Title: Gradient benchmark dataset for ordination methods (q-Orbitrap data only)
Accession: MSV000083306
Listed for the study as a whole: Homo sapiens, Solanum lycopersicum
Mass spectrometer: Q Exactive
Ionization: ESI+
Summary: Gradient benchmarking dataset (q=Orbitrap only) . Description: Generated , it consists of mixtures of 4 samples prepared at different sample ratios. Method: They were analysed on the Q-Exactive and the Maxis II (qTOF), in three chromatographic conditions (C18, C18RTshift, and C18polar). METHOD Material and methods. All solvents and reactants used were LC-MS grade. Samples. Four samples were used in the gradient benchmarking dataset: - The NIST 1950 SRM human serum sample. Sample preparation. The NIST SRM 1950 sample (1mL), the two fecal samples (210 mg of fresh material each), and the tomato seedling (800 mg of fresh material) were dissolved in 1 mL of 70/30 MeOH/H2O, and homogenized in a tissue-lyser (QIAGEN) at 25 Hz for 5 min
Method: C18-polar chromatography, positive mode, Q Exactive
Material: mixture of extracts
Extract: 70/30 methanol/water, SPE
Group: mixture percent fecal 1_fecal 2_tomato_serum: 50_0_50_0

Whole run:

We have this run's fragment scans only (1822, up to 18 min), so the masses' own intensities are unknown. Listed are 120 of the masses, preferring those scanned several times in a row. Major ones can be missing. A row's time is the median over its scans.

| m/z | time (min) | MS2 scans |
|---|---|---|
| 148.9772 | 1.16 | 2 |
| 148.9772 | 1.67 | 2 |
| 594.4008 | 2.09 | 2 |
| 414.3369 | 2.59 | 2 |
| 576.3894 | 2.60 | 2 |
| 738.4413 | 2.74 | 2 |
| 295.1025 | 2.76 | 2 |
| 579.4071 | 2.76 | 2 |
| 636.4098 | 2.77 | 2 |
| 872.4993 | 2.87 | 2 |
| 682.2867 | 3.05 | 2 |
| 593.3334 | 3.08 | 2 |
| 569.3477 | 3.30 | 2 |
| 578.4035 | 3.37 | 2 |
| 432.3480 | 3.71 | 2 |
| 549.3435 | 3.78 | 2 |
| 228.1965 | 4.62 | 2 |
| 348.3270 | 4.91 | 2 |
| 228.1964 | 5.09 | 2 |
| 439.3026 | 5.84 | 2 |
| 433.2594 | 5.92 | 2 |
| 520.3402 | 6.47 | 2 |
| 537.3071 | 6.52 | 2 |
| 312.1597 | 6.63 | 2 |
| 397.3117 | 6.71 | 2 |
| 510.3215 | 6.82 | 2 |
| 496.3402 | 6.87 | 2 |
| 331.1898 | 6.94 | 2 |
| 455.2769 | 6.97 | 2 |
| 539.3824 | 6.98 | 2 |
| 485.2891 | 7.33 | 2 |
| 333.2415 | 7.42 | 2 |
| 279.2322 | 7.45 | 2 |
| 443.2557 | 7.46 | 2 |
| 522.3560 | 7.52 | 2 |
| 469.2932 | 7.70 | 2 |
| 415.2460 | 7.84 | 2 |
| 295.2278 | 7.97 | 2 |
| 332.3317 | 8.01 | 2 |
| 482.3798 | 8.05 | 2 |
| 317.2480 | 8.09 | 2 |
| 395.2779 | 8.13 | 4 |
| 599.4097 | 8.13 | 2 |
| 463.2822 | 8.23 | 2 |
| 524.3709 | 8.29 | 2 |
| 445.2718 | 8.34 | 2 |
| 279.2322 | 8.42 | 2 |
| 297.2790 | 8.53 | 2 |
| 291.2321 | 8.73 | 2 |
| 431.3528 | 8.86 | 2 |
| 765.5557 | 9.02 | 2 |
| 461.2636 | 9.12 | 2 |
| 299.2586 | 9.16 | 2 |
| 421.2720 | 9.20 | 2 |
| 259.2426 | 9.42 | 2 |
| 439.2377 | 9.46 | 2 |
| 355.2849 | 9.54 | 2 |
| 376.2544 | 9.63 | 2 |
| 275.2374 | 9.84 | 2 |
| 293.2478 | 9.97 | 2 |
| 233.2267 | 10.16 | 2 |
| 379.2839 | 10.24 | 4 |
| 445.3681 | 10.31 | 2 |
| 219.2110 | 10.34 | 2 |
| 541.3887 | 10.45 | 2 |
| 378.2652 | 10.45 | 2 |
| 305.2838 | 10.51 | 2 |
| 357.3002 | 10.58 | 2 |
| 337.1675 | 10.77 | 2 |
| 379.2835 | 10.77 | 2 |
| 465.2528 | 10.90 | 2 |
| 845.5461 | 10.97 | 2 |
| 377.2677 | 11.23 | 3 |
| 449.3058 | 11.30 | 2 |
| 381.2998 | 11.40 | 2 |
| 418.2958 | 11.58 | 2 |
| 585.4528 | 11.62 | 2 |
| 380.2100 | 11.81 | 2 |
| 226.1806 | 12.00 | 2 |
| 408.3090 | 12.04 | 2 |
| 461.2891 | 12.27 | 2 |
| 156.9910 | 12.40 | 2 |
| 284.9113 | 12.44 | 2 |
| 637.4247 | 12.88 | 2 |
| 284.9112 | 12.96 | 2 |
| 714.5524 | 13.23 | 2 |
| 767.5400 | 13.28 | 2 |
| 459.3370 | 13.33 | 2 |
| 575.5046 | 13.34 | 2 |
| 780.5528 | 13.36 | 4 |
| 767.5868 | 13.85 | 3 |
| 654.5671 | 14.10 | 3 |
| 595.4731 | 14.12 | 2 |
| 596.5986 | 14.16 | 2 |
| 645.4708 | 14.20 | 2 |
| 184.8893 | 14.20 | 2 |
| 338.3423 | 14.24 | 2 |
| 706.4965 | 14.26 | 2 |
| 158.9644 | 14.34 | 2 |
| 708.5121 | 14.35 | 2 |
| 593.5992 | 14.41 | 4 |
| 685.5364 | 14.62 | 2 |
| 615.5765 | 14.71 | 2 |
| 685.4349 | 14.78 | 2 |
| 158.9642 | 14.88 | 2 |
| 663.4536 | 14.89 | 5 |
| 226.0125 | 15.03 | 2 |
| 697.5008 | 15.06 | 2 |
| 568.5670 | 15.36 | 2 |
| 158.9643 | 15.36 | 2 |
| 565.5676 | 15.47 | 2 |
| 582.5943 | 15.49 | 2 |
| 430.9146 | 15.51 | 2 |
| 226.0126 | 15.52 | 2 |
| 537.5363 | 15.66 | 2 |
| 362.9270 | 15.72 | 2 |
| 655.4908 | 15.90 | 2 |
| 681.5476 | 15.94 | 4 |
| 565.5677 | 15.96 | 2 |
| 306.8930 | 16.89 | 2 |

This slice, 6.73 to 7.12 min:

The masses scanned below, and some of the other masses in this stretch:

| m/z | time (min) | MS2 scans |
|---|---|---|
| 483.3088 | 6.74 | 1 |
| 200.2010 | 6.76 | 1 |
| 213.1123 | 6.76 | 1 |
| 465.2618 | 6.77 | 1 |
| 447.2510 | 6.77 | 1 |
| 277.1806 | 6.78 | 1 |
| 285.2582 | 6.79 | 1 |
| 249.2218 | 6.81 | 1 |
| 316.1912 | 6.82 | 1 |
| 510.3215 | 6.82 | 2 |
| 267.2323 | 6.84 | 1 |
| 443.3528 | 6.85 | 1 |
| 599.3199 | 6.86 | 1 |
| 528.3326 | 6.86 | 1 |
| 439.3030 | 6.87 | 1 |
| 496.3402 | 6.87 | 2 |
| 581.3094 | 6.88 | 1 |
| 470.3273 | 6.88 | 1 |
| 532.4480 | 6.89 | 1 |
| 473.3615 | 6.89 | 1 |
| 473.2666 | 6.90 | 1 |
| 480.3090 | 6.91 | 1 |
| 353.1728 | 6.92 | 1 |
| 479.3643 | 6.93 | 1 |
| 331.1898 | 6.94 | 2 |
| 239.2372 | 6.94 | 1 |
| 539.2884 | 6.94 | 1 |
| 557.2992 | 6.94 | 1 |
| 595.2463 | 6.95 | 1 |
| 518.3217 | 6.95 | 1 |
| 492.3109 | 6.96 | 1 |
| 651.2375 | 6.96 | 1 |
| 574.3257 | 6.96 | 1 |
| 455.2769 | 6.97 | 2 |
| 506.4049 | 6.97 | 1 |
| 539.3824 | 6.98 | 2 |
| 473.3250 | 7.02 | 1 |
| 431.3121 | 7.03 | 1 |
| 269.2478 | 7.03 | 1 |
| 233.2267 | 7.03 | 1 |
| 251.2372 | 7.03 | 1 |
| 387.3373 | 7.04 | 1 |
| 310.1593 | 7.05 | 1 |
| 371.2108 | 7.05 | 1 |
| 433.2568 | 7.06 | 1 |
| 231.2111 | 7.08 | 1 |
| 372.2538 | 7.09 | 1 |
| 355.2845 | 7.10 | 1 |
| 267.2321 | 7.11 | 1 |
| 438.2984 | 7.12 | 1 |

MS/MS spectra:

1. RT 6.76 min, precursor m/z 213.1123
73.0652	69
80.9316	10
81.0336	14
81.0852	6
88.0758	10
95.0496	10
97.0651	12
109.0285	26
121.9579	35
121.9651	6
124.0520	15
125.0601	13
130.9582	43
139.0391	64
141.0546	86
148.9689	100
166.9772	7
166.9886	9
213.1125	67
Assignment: The ion is C11H17O4+.
Fragment ions: 73.0652 C4H9O+ (loss of C7H8O3) | 81.0336 C5H5O+ (loss of C6H12O3) | 95.0496 C6H7O+ (loss of C5H10O3) | 97.0651 C6H9O+ (loss of C5H8O3) | 109.0285 C6H5O2+ (loss of C5H12O2) | 124.0520 C7H8O2+• | 125.0601 C7H9O2+ (loss of C4H8O2) | 139.0391 C7H7O3+ (loss of C4H10O) | 141.0546 C7H9O3+ (loss of C4H8O) | 213.1125 precursor

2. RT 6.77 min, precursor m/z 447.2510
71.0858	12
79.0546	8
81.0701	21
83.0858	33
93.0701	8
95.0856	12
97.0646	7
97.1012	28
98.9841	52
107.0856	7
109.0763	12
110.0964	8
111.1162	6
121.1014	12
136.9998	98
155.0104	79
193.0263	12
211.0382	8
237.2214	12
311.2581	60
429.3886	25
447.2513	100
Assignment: Ion formula probably C22H40O7P+.
Fragment ions: 71.0858 C5H11+ | 79.0546 C6H7+ | 81.0701 C6H9+ | 83.0858 C6H11+ | 93.0701 C7H9+ | 95.0856 C7H11+ | 97.0646 C6H9O+ | 97.1012 C7H13+ | 98.9841 H4O4P+ | 107.0856 C8H11+ | 111.1162 C8H15+ | 136.9998 C3H6O4P+ | 155.0104 C3H8O5P+ | 193.0263 C6H10O5P+ | 237.2214 C16H29O+ | 311.2581 C19H35O3+ (loss of C3H5O4P) | 447.2513 precursor

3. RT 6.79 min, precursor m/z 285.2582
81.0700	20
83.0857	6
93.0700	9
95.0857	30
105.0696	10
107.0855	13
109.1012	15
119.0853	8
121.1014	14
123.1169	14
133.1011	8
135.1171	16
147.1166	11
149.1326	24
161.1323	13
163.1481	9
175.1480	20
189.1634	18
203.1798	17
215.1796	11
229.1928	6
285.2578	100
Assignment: The ion is C21H33+. Class: Steroids and steroid derivatives.
Fragment ions: 81.0700 C6H9+ | 83.0857 C6H11+ | 93.0700 C7H9+ (loss of C14H24) | 95.0857 C7H11+ (loss of C14H22) | 105.0696 C8H9+ (loss of C13H24) | 107.0855 C8H11+ (loss of C13H22) | 109.1012 C8H13+ (loss of C13H20) | 119.0853 C9H11+ (loss of C12H22) | 123.1169 C9H15+ (loss of C12H18) | 133.1011 C10H13+ (loss of C11H20) | 135.1171 C10H15+ (loss of C11H18) | 147.1166 C11H15+ (loss of C10H18) | 149.1326 C11H17+ (loss of C10H16) | 161.1323 C12H17+ (loss of C9H16) | 163.1481 C12H19+ (loss of C9H14) | 175.1480 C13H19+ (loss of C8H14) | 189.1634 C14H21+ (loss of C7H12) | 203.1798 C15H23+ (loss of C6H10) | 215.1796 C16H23+ (loss of C5H10) | 285.2578 precursor
Ranked candidates: pregnanediol, CC(O)C1CCC2C3CCC4CC(O)CCC4(C)C3CCC12C as [M+H-2H2O]+: 0.26 | 5alpha-pregnene-3beta-ol, C=CC1CCC2C3CCC4CC(O)CCC4(C)C3CCC12C as [M+H-H2O]+: 0.04 | not listed: 0.70

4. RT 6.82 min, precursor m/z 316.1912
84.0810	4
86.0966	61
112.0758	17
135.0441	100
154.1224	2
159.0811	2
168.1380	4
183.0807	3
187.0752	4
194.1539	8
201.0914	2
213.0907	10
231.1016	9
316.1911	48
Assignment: Level 3: C19H25NO3 | [M+H]+ | piperettine or isomer | O=C(CCCCC=Cc1ccc2c(c1)OCO2)N1CCCCC1.
Fragment ions: 84.0810 C5H10N+ | 86.0966 C5H12N+ | 112.0758 C6H10NO+ | 135.0441 C8H7O2+ (loss of C11H19NO) | 187.0752 C12H11O2+ (loss of C7H15NO) | 194.1539 C12H20NO+ (loss of C7H6O2) | 213.0907 C14H13O2+ (loss of C5H13NO) | 231.1016 C14H15O3+ (loss of C5H11N) | 316.1911 precursor

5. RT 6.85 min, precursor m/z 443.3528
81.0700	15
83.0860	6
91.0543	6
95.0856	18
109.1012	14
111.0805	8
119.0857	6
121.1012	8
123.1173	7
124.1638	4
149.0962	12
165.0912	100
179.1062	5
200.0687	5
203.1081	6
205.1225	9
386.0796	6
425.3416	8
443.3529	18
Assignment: The ion is C29H47O3+.
Fragment ions: 81.0700 C6H9+ | 83.0860 C6H11+ | 91.0543 C7H7+ | 95.0856 C7H11+ | 109.1012 C8H13+ | 111.0805 C7H11O+ | 119.0857 C9H11+ | 123.1173 C9H15+ | 149.0962 C10H13O+ | 165.0912 C10H13O2+ | 179.1062 C11H15O2+ | 205.1225 C13H17O2+ | 425.3416 C29H45O2+ (loss of H2O) | 443.3529 precursor

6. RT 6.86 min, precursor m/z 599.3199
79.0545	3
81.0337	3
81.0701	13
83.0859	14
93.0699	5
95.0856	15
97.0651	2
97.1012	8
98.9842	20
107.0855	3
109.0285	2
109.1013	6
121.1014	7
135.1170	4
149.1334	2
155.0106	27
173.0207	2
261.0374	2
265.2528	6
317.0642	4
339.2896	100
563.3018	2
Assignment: [M+H]+ of LPI 18:1, C27H51O12P.
Fragment ions: 81.0701 C6H9+ | 83.0859 C6H11+ | 93.0699 C7H9+ | 95.0856 C7H11+ | 97.1012 C7H13+ | 98.9842 H4O4P+ | 109.1013 C8H13+ | 155.0106 C3H8O5P+ | 265.2528 C18H33O+ | 339.2896 C21H39O3+

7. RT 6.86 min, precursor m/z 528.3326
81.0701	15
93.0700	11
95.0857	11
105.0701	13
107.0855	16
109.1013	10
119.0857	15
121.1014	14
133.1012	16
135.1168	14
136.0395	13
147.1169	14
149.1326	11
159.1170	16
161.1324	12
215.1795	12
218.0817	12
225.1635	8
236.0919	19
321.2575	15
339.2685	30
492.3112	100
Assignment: Likely formula C31H45NO6 ([M+H]+, ion C31H46NO6+).
Fragment ions: 81.0701 C6H9+ | 93.0700 C7H9+ | 95.0857 C7H11+ | 105.0701 C8H9+ | 107.0855 C8H11+ | 109.1013 C8H13+ | 119.0857 C9H11+ | 133.1012 C10H13+ | 135.1168 C10H15+ | 136.0395 C7H6NO2+ | 147.1169 C11H15+ | 149.1326 C11H17+ | 159.1170 C12H15+ | 161.1324 C12H17+ | 215.1795 C16H23+ | 218.0817 C12H12NO3+ | 225.1635 C17H21+ | 236.0919 C12H14NO4+ | 321.2575 C24H33+ | 339.2685 C24H35O+ (loss of C7H11NO5) | 492.3112 C31H42NO4+ (loss of 2 H2O)
Ranked candidates for C31H45NO6 [M+H]+: CC(CCC(=O)Nc1ccc(O)c(C(=O)O)c1)C1CCC2C3CCC4CC(O)CCC4(C)C3CC(O)C12C (in silico): 0.15 | CC(CCC(=O)Nc1ccc(O)c(C(=O)O)c1)C1CCC2C3C(O)CC4CC(O)CCC4(C)C3CCC12C: 0.06 | not listed: 0.79

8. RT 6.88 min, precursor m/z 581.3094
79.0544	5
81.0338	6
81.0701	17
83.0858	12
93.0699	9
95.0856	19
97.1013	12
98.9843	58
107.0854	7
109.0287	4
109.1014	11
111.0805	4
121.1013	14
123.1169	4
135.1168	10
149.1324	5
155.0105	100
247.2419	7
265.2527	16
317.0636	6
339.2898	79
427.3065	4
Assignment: Elutes with scan 6, and together they fit one molecule, C27H51O12P, as [M+H]+ there and [M+H-H2O]+ here. So this ion is probably C27H50O11P+.
Fragment ions: 79.0544 C6H7+ | 81.0338 C5H5O+ | 81.0701 C6H9+ | 83.0858 C6H11+ | 93.0699 C7H9+ | 95.0856 C7H11+ | 97.1013 C7H13+ | 98.9843 H4O4P+ | 107.0854 C8H11+ | 109.0287 C6H5O2+ | 109.1014 C8H13+ | 123.1169 C9H15+ | 135.1168 C10H15+ | 149.1324 C11H17+ | 155.0105 C3H8O5P+ | 247.2419 C18H31+ | 265.2527 C18H33O+ | 317.0636 C9H18O10P+ | 339.2898 C21H39O3+ | 427.3065 C24H43O6+ (loss of C3H7O5P)

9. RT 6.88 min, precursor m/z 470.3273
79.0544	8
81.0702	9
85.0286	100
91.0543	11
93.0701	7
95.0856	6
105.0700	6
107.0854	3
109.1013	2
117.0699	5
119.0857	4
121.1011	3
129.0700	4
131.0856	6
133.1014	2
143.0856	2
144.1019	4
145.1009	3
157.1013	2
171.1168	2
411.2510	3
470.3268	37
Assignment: The ion is C29H44NO4+. Class: Fatty Acyls.
Fragment ions: 79.0544 C6H7+ | 81.0702 C6H9+ | 85.0286 C4H5O2+ | 91.0543 C7H7+ | 93.0701 C7H9+ | 95.0856 C7H11+ | 105.0700 C8H9+ | 117.0699 C9H9+ | 129.0700 C10H9+ | 131.0856 C10H11+ | 470.3268 precursor

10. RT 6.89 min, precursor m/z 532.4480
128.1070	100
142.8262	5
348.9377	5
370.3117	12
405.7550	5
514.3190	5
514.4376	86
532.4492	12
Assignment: Likely formula C32H57N3O3 ([M+H]+, ion C32H58N3O3+).
Fragment ions: 128.1070 C7H14NO+ | 370.3117 C25H40NO+ (loss of C7H18N2O2) | 514.4376 C32H56N3O2+ (loss of H2O) | 532.4492 precursor

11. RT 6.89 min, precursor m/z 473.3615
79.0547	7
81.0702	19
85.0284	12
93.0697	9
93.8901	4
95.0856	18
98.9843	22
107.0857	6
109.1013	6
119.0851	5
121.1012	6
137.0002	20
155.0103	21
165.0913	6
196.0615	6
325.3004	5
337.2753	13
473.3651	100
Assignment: Fragments with one fitting formula: 165.0913 C10H13O2+, 119.0851 C9H11+, 109.1013 C8H13+, 107.0857 C8H11+, 95.0856 C7H11+, 93.0697 C7H9+, 85.0284 C4H5O2+, 81.0702 C6H9+, 79.0547 C6H7+. No confident formula. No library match.

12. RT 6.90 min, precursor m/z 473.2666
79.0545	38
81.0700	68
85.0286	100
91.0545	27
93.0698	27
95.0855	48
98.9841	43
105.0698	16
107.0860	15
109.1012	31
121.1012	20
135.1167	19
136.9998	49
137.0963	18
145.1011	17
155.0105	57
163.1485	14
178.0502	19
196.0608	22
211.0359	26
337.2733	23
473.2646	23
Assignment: Ion formula probably C24H42O7P+.
Fragment ions: 79.0545 C6H7+ | 81.0700 C6H9+ | 85.0286 C4H5O2+ | 91.0545 C7H7+ | 93.0698 C7H9+ | 95.0855 C7H11+ | 98.9841 H4O4P+ | 105.0698 C8H9+ | 107.0860 C8H11+ | 109.1012 C8H13+ | 135.1167 C10H15+ | 136.9998 C3H6O4P+ | 137.0963 C9H13O+ | 145.1011 C11H13+ | 155.0105 C3H8O5P+ | 163.1485 C12H19+ | 211.0359 C6H12O6P+ | 337.2733 C21H37O3+ (loss of C3H5O4P) | 473.2646 precursor

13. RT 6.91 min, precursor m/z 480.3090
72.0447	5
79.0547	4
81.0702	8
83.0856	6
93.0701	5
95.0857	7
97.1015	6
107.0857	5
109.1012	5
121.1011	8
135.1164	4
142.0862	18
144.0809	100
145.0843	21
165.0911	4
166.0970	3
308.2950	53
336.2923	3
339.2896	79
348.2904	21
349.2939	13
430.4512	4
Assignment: Fragments are those of a lysophosphatidylethanolamine. Mass fits LPE 18:1, C23H46NO7P, as [M+H]+.
Fragment ions: 72.0447 C3H6NO+ | 81.0702 C6H9+ | 83.0856 C6H11+ | 93.0701 C7H9+ | 95.0857 C7H11+ | 97.1015 C7H13+ | 107.0857 C8H11+ | 109.1012 C8H13+ | 135.1164 C10H15+ | 142.0862 C7H12NO2+ | 144.0809 C10H10N+ | 308.2950 C20H38NO+ (loss of C3H9O6P) | 339.2896 C21H39O3+ (loss of C2H8NO4P) | 348.2904 C22H38NO2+

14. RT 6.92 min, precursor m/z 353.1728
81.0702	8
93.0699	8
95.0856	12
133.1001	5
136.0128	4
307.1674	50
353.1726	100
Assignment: Ion formula probably C20H26NaO4+.
Fragment ions: 81.0702 C6H9+ | 93.0699 C7H9+ | 95.0856 C7H11+ | 307.1674 C19H24NaO2+ (loss of CH2O2) | 353.1726 precursor

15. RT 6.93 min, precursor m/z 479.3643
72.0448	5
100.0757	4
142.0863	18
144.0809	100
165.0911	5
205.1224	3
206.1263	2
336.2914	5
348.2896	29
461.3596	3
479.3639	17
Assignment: Formula candidates: C31H47N2O2+ 0.52. The first would be C31H46N2O2 as [M+H]+. Under C31H47N2O2+: peaks explained: 348.2896 C22H38NO2+, 165.0911 C10H13O2+, 144.0809 C10H10N+, 142.0863 C7H12NO2+, 72.0448 C3H6NO+. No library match.

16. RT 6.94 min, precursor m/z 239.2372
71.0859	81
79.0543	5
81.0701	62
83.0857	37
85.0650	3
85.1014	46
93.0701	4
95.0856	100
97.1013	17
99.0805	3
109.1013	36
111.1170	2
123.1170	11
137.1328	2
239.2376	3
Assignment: The ion is C16H31O+.
Fragment ions: 71.0859 C5H11+ (loss of C11H20O) | 79.0543 C6H7+ | 81.0701 C6H9+ (loss of C10H22O) | 83.0857 C6H11+ (loss of C10H20O) | 85.1014 C6H13+ (loss of C10H18O) | 95.0856 C7H11+ (loss of C9H20O) | 97.1013 C7H13+ (loss of C9H18O) | 109.1013 C8H13+ (loss of C8H18O) | 123.1170 C9H15+ (loss of C7H16O) | 239.2376 precursor

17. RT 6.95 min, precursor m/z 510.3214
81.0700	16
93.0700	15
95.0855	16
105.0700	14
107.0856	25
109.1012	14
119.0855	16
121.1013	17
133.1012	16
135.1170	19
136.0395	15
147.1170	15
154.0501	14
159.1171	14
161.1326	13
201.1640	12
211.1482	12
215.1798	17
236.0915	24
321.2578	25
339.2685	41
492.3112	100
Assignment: Appears at about the same time as scan 7, and together they fit one molecule, C31H45NO6, as [M+H]+ there and [M+H-H2O]+ here. So this ion is probably C31H44NO5+.
Fragment ions: 81.0700 C6H9+ | 93.0700 C7H9+ | 95.0855 C7H11+ | 105.0700 C8H9+ | 107.0856 C8H11+ | 109.1012 C8H13+ | 119.0855 C9H11+ | 133.1012 C10H13+ | 135.1170 C10H15+ | 136.0395 C7H6NO2+ | 147.1170 C11H15+ | 154.0501 C7H8NO3+ | 159.1171 C12H15+ | 161.1326 C12H17+ | 201.1640 C15H21+ | 211.1482 C16H19+ | 215.1798 C16H23+ | 236.0915 C12H14NO4+ | 321.2578 C24H33+ (loss of C7H11NO5) | 339.2685 C24H35O+ (loss of C7H9NO4) | 492.3112 C31H42NO4+ (loss of H2O)

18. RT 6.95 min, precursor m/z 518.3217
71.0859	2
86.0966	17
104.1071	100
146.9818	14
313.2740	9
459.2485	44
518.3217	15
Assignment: Lipid LPC 16:0 (C24H50NO7P, [M+Na]+), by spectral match.
Fragment ions: 86.0966 C5H12N+ | 104.1071 C5H14NO+ | 146.9818 C2H5NaO4P+ | 313.2740 C19H37O3+ | 459.2485 C21H41NaO7P+ (loss of C3H9N) | 518.3217 precursor

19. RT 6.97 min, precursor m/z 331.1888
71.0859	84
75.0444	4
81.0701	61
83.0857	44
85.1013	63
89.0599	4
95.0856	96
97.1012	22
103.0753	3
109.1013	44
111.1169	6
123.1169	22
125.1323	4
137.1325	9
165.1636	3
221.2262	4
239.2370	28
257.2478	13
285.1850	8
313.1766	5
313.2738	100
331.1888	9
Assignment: Ion formula probably C18H28NaO4+. The call may need more than this one scan.
Fragment ions: 71.0859 C5H11+ | 81.0701 C6H9+ | 83.0857 C6H11+ | 85.1013 C6H13+ | 95.0856 C7H11+ | 97.1012 C7H13+ | 109.1013 C8H13+ | 111.1169 C8H15+ | 123.1169 C9H15+ | 137.1325 C10H17+ (loss of C8H11NaO4) | 331.1888 precursor

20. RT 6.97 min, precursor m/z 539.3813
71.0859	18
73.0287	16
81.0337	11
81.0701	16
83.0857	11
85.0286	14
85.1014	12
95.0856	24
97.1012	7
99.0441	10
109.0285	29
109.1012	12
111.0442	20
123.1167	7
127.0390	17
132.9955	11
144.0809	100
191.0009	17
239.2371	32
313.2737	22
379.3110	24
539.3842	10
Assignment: Formula candidates: C28H51N4O6+ 0.55. The first would be C28H50N4O6 as [M+H]+. Under C28H51N4O6+: assigned product ions: 379.3110 C26H39N2+, 313.2737 C19H37O3+, 239.2371 C16H31O+, 144.0809 C10H10N+, 127.0390 C6H7O3+, 123.1167 C9H15+, 111.0442 C6H7O2+, 109.1012 C8H13+, 109.0285 C6H5O2+, 99.0441 C5H7O2+, 97.1012 C7H13+, 95.0856 C7H11+, 85.1014 C6H13+, 85.0286 C4H5O2+, 83.0857 C6H11+, 81.0701 C6H9+, 81.0337 C5H5O+, 73.0287 C3H5O2+, 71.0859 C5H11+. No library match.

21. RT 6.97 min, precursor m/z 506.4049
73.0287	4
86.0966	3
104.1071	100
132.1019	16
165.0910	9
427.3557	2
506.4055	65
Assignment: Formula candidates: C27H56NO7+ 0.71. Under C27H56NO7+: assigned product ions: 165.0910 C10H13O2+, 73.0287 C3H5O2+. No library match.

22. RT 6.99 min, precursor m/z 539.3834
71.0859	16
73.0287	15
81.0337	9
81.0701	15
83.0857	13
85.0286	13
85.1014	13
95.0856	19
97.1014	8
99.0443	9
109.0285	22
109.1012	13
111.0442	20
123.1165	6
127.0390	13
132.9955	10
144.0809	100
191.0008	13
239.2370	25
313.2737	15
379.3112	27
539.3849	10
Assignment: Fragments with one fitting formula: 144.0809 C10H10N+, 127.0390 C6H7O3+, 123.1165 C9H15+, 111.0442 C6H7O2+, 109.1012 C8H13+, 109.0285 C6H5O2+, 99.0443 C5H7O2+, 97.1014 C7H13+, 95.0856 C7H11+, 85.1014 C6H13+, 85.0286 C4H5O2+, 83.0857 C6H11+, 81.0701 C6H9+, 81.0337 C5H5O+, 73.0287 C3H5O2+, 71.0859 C5H11+. Formula candidates: C33H51N2O4+ 0.12. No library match.

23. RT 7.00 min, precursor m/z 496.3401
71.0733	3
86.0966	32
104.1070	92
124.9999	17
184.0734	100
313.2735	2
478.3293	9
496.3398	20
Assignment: Appears at about the same time as scan 18, and the two masses fit one molecule, C24H50NO7P, as [M+Na]+ there and [M+H]+ here. Level 3: LPC 16:0 | C24H50NO7P | [M+H]+.
Fragment ions: 86.0966 C5H12N+ | 104.1070 C5H14NO+ | 124.9999 C2H6O4P+ | 184.0734 C5H15NO4P+ | 478.3293 C24H49NO6P+ (loss of H2O) | 496.3398 precursor

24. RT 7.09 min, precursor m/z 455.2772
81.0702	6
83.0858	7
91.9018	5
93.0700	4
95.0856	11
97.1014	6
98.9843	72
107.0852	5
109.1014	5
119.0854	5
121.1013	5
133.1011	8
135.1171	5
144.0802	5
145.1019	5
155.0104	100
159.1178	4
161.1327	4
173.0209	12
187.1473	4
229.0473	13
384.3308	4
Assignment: Tentatively the lipid LPG O-15:1 (C21H43O8P, [M+H]+).
Fragment ions: 81.0702 C6H9+ | 83.0858 C6H11+ | 95.0856 C7H11+ | 97.1014 C7H13+ | 98.9843 H4O4P+ | 107.0852 C8H11+ | 109.1014 C8H13+ | 119.0854 C9H11+ | 133.1011 C10H13+ | 135.1171 C10H15+ | 145.1019 C11H13+ | 155.0104 C3H8O5P+ | 173.0209 C3H10O6P+ | 229.0473 C6H14O7P+

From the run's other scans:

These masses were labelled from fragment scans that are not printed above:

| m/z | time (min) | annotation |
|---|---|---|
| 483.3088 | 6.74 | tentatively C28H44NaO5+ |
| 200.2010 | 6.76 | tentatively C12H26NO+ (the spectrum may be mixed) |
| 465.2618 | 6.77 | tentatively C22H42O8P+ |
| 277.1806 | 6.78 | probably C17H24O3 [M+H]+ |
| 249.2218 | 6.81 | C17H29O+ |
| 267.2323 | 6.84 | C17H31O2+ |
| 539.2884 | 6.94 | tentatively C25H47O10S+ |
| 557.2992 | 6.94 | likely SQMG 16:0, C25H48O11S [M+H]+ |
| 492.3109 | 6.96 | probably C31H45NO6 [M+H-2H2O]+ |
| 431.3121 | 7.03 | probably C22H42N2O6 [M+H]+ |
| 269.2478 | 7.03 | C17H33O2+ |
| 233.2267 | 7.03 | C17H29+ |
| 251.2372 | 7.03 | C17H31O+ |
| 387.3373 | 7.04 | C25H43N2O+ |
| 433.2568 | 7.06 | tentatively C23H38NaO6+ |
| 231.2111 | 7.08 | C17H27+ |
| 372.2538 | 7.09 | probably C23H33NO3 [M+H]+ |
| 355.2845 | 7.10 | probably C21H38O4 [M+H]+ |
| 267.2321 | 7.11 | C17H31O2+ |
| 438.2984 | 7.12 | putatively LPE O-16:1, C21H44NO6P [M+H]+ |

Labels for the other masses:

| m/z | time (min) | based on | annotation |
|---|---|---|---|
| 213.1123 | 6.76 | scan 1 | C11H17O4+ |
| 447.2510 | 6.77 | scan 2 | tentatively C22H40O7P+ |
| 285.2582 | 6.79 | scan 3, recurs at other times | C21H33+ (perhaps background, or a peak's tail) |
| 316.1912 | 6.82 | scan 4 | tentatively piperettine or an isomer, C19H25NO3 [M+H]+ |
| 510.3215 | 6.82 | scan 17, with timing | probably [M+H-H2O]+ of the molecule that gives 528.3326 (C31H45NO6) |
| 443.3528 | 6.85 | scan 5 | C29H47O3+ |
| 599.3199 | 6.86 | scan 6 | LPI 18:1, C27H51O12P [M+H]+ |
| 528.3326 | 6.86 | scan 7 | probably C31H45NO6 [M+H]+ |
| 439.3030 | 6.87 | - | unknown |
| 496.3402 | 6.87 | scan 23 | LPC 16:0, C24H50NO7P [M+H]+ |
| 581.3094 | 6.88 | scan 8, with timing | probably [M+H-H2O]+ of the molecule that gives 599.3199 (LPI 18:1) |
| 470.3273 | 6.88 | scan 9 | C29H44NO4+ |
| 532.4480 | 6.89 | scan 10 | probably C32H57N3O3 [M+H]+ |
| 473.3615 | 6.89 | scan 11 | unknown |
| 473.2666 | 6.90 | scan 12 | tentatively C24H42O7P+ |
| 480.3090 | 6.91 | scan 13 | LPE 18:1, C23H46NO7P [M+H]+ |
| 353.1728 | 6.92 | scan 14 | tentatively C20H26NaO4+ |
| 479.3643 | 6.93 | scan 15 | unknown |
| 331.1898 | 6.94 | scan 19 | tentatively C18H28NaO4+ |
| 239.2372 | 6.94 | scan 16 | C16H31O+ |
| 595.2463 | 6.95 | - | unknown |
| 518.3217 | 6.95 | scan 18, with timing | probably [M+Na]+ of the molecule that gives 496.3402 (LPC 16:0) |
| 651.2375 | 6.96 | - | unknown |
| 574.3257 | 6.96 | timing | probably [M+NH4]+ of the molecule that gives 557.2992 (likely SQMG 16:0) |
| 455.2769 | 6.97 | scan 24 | tentatively LPG O-15:1, C21H43O8P [M+H]+ |
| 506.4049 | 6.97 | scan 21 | unknown |
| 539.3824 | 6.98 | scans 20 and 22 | unknown |
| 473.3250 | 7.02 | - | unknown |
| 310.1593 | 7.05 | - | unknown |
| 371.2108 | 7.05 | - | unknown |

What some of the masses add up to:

- At 6.86 min, 2 masses probably come from one molecule, LPI 18:1 (C27H51O12P): 599.3199 [M+H]+ and 581.3094 [M+H-H2O]+.
- At 6.86 min, 2 masses probably come from one molecule, C31H45NO6: 528.3326 [M+H]+ and 510.3215 [M+H-H2O]+.
- At 6.87 min, 2 masses probably come from one molecule, LPC 16:0 (C24H50NO7P): 496.3402 [M+H]+ and 518.3217 [M+Na]+.
- At 6.94 min, 2 masses probably come from one molecule, likely SQMG 16:0 (C25H48O11S): 557.2992 [M+H]+ and 574.3257 [M+NH4]+.